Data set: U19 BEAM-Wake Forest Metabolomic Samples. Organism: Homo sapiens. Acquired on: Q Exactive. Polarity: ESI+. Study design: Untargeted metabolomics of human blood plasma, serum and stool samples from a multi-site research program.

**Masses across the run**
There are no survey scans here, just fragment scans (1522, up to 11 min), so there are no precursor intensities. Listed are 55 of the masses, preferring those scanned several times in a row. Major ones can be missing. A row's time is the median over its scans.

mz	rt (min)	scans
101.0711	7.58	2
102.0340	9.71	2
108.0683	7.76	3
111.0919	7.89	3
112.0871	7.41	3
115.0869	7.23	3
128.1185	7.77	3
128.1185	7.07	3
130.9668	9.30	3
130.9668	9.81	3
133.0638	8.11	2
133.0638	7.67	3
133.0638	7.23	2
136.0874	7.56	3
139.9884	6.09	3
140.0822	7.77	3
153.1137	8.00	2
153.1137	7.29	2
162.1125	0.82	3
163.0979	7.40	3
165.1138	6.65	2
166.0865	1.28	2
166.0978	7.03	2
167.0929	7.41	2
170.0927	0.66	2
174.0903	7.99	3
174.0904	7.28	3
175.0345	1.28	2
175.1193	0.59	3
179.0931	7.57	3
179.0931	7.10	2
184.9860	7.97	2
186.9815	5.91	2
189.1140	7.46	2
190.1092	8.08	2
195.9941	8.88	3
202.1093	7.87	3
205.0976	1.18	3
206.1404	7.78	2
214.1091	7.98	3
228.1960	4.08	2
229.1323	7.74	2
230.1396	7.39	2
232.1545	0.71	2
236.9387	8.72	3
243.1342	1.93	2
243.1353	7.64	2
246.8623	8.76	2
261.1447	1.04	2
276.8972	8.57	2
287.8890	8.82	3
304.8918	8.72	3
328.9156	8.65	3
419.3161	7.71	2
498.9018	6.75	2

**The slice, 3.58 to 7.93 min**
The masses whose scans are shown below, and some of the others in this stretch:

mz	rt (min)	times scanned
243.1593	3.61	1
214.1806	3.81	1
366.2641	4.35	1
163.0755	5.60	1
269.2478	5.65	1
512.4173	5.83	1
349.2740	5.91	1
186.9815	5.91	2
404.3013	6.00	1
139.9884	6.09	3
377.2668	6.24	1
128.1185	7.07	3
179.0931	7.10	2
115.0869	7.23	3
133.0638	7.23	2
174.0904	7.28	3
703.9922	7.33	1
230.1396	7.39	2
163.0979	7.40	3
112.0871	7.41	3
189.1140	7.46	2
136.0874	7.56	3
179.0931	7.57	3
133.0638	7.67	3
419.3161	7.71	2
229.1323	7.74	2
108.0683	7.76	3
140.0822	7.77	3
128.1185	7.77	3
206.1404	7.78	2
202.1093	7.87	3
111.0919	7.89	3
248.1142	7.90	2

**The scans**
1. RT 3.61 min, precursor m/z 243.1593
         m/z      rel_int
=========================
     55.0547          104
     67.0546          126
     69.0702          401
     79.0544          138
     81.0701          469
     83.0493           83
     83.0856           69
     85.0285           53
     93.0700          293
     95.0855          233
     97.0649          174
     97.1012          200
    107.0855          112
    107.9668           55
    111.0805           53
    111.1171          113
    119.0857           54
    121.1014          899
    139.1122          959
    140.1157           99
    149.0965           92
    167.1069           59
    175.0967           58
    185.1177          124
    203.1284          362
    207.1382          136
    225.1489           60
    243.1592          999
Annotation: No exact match. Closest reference: 10-Methoxy-10-oxodecanoic acid, COC(=O)CCCCCCCCC(=O)O ([M+H]+ 217.1434), shifted by +26.0157 (+C2H2). So [M+H]+ of C13H22O4. Suggests C2H2 more (two carbons and a double bond). Treat the relationship as a lead only.
Peaks:
55.0547: C4H7+
67.0546: C5H7+
69.0702: C5H9+
79.0544: C6H7+
81.0701: C6H9+
83.0493: C5H7O+
83.0856: C6H11+
93.0700: C7H9+
95.0855: C7H11+
97.0649: C6H9O+
97.1012: C7H13+
107.0855: C8H11+
111.1171: C8H15+
119.0857: C9H11+
121.1014: C9H13+
139.1122: C9H15O+
149.0965: C10H13O+
167.1069: C10H15O2+ (loss of C3H8O2)
185.1177: C10H17O3+ (loss of C3H6O)
203.1284: C10H19O4+ (loss of C3H4)
243.1592: C13H23O4+ precursor

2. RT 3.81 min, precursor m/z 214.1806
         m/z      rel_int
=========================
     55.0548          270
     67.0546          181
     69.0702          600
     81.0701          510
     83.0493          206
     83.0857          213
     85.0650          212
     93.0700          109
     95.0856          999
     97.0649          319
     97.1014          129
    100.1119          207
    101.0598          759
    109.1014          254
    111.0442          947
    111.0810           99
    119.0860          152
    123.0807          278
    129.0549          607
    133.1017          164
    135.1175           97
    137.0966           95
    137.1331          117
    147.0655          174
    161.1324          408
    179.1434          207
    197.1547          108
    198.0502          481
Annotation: Ion formula C12H24NO2+; adduct and structure open. (p = 0.99).
Peaks:
55.0548: C4H7+
67.0546: C5H7+
69.0702: C5H9+
81.0701: C6H9+
83.0493: C5H7O+
83.0857: C6H11+
85.0650: C5H9O+
93.0700: C7H9+
95.0856: C7H11+
97.0649: C6H9O+
97.1014: C7H13+
101.0598: C5H9O2+
109.1014: C8H13+
111.0442: C6H7O2+
111.0810: C7H11O+
119.0860: C9H11+
133.1017: C10H13+
135.1175: C10H15+
137.0966: C9H13O+
137.1331: C10H17+ (loss of C2H7NO2)
161.1324: C12H17+ (loss of 2 H2O + NH3)
179.1434: C12H19O+ (loss of H2O + NH3)
197.1547: C12H21O2+ (loss of NH3)

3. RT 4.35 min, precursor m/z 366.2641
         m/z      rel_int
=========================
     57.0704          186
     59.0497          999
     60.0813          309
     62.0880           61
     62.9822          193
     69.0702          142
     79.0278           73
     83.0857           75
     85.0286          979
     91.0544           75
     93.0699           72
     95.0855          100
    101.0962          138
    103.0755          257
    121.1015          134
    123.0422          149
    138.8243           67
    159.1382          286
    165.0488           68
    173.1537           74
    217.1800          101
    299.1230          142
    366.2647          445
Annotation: Ion formula C21H36NO4+; adduct and structure open. (p = 0.93).
Peaks:
57.0704: C4H9+
59.0497: C3H7O+
60.0813: C3H10N+
69.0702: C5H9+
83.0857: C6H11+
85.0286: C4H5O2+
91.0544: C7H7+
93.0699: C7H9+
95.0855: C7H11+
101.0962: C6H13O+
103.0755: C5H11O2+
121.1015: C9H13+
159.1382: C9H19O2+
173.1537: C10H21O2+
217.1800: C12H25O3+
366.2647: C21H36NO4+ precursor

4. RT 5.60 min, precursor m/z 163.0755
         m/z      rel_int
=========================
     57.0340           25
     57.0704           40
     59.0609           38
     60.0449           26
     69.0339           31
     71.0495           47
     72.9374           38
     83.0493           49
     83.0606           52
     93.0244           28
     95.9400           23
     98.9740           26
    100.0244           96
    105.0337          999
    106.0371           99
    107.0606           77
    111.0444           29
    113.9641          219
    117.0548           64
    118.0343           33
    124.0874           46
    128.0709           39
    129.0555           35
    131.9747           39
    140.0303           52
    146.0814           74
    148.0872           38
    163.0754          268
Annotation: Ion formula C10H11O2+; adduct and structure open. May be an in-source fragment. (p = 1.00).
Peaks:
71.0495: C4H7O+ (loss of C6H4O)
83.0493: C5H7O+ (loss of C5H4O)
105.0337: C7H5O+ (loss of C3H6O)
163.0754: C10H11O2+ precursor

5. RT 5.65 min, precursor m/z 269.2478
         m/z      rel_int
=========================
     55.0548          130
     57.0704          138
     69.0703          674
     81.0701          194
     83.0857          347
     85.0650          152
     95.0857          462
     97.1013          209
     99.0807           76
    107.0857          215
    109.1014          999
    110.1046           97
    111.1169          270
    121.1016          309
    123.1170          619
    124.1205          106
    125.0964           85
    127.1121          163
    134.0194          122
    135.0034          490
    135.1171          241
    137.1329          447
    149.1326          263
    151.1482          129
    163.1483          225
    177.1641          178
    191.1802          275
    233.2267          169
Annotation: C17H33O2+; most likely C17H32O2 as [M+H]+. No structure assigned. (p = 0.86).
Peaks:
55.0548: C4H7+
57.0704: C4H9+
69.0703: C5H9+
81.0701: C6H9+
83.0857: C6H11+
85.0650: C5H9O+
95.0857: C7H11+
97.1013: C7H13+
99.0807: C6H11O+
107.0857: C8H11+
109.1014: C8H13+
111.1169: C8H15+
121.1016: C9H13+
123.1170: C9H15+
125.0964: C8H13O+
127.1121: C8H15O+
135.1171: C10H15+
137.1329: C10H17+
151.1482: C11H19+
191.1802: C14H23+
233.2267: C17H29+ (loss of 2 H2O)
Chance of each structure for C17H32O2 [M+H]+:
0.16 CC(O)CC1C(C)(O)CCC2C(C)(C)CCCC21C
0.84 none of these

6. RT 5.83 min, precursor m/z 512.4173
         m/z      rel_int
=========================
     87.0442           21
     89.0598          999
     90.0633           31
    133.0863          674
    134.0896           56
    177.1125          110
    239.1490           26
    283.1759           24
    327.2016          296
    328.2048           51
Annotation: C26H58NO8+; most likely C26H54O8 as [M+NH4]+. No structure assigned. (p = 0.96). Class: Organooxygen compounds.
Peaks:
89.0598: C4H9O2+
133.0863: C6H13O3+
177.1125: C8H17O4+
327.2016: C14H31O8+

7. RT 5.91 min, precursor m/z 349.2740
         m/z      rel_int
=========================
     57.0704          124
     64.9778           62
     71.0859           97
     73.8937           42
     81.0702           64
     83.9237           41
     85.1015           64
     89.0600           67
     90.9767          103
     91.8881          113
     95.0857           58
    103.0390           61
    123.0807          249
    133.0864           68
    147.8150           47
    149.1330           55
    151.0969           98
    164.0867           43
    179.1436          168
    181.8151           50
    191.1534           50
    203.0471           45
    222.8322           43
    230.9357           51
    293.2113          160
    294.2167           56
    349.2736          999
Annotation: Ion formula C22H37O3+; adduct and structure open. (p = 0.93).
Peaks:
57.0704: C4H9+
71.0859: C5H11+
81.0702: C6H9+
85.1015: C6H13+
95.0857: C7H11+
103.0390: C4H7O3+
123.0807: C8H11O+
149.1330: C11H17+
179.1436: C12H19O+
293.2113: C18H29O3+ (loss of C4H8)
349.2736: C22H37O3+ precursor
Chance of each structure for C22H36O3 [M+H]+:
0.15 CCCCCCCCCCCCCCCC1=CC(=O)C=C(OC)C1=O
0.06 (4-hydroxyphenyl) hexadecanoate, CCCCCCCCCCCCCCCC(=O)Oc1ccc(O)cc1
0.79 none of these

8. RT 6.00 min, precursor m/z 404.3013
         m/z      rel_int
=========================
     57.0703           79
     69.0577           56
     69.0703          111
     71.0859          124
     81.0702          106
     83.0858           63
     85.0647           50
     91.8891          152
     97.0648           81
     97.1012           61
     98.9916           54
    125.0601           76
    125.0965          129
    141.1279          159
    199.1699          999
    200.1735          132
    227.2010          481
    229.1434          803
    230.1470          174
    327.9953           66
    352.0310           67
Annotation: C21H42NO6+; most likely C21H38O6 as [M+NH4]+. No structure assigned. (p = 0.98). Class: Fatty Acyls.
Peaks:
57.0703: C4H9+
69.0703: C5H9+
71.0859: C5H11+
81.0702: C6H9+
83.0858: C6H11+
85.0647: C5H9O+
97.0648: C6H9O+
97.1012: C7H13+
125.0601: C7H9O2+
125.0965: C8H13O+
141.1279: C9H17O+
199.1699: C12H23O2+
227.2010: C14H27O2+
229.1434: C12H21O4+
Chance of each structure for C21H38O6 [M+NH4]+:
0.07 CCCCCCCCC(=O)OCC(C)OC(=O)CCCCCCCC(=O)O (in silico)
0.05 CCCCCCCCC(=O)OCCCOC(=O)CCCCCCCC(=O)O (in silico)
0.03 CCCCCCCCC(=O)OC(C)COC(=O)CCCCCCCC(=O)O (in silico)
0.85 none of these

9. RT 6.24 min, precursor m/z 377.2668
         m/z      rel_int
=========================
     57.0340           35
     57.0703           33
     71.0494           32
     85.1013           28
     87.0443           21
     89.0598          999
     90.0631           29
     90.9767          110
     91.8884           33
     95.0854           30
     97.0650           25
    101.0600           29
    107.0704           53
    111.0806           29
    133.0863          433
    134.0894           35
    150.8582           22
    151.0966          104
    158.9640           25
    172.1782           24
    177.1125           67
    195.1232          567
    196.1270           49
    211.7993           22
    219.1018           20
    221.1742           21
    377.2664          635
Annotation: Ion formula C21H38NaO4+; adduct and structure open. This ion alone may not settle the call. (p = 0.92).
Peaks:
107.0704: C4H11O3+
151.0966: C6H15O4+
377.2664: C21H38NaO4+ precursor

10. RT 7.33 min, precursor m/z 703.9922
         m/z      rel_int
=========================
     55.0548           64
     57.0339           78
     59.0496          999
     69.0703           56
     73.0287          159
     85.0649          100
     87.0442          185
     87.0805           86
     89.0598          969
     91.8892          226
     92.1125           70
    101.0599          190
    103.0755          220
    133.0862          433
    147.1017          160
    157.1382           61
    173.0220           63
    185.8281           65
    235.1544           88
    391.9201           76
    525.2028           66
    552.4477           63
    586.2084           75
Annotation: The ion is best explained as C19H22BrF3NO19+.
Peaks:
55.0548: C4H7+
57.0339: C3H5O+
59.0496: C3H7O+
69.0703: C5H9+
73.0287: C3H5O2+
85.0649: C5H9O+
87.0442: C4H7O2+
87.0805: C5H11O+
89.0598: C4H9O2+
101.0599: C5H9O2+
103.0755: C5H11O2+
133.0862: C6H13O3+
147.1017: C7H15O3+
157.1382: C10H18F+
173.0220: C8H4F3O+

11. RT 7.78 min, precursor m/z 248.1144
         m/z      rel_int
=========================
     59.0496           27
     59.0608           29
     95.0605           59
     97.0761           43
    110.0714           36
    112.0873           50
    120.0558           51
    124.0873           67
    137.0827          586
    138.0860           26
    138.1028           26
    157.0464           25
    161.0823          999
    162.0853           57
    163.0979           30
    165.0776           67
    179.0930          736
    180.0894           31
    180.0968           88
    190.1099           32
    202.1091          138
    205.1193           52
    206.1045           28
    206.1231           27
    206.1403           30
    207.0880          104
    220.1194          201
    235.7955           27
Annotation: Ion formula probably C11H14N5O2+. (p = 0.61).
Peaks:
95.0605: C5H7N2+
97.0761: C5H9N2+
112.0873: C5H10N3+
120.0558: C6H6N3+
124.0873: C6H10N3+
137.0827: C6H9N4+
161.0823: C8H9N4+ (loss of C3H5NO2)
165.0776: C7H9N4O+ (loss of C4H5NO)
179.0930: C8H11N4O+ (loss of C3H3NO)
202.1091: C10H12N5+ (loss of CH2O2)
207.0880: C9H11N4O2+ (loss of C2H3N)
220.1194: C10H14N5O+ (loss of CO)

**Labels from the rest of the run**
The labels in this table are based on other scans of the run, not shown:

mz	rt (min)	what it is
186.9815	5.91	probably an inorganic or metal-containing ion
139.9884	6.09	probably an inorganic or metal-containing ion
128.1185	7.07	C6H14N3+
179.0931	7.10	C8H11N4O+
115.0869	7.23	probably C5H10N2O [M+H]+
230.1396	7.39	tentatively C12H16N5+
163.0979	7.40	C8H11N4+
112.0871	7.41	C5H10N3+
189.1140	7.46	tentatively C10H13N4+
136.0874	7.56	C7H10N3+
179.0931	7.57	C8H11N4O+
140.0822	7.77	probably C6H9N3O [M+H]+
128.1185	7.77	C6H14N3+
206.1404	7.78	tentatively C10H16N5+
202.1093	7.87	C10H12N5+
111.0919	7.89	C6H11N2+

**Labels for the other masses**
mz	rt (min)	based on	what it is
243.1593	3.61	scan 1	probably C13H22O4 [M+H]+
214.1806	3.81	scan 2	C12H24NO2+
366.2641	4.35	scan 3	C21H36NO4+
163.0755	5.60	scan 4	C10H11O2+
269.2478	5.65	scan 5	probably C17H32O2 [M+H]+
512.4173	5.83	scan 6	probably C26H54O8 [M+NH4]+, in a PEG-type series, so probably a contaminant
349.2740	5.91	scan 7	C22H37O3+
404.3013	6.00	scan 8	probably C21H38O6 [M+NH4]+
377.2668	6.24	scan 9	probably C21H38NaO4+
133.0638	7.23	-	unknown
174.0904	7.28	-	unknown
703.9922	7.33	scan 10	C19H22BrF3NO19+
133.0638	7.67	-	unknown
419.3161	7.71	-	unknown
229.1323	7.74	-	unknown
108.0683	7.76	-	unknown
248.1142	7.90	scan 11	tentatively C11H14N5O2+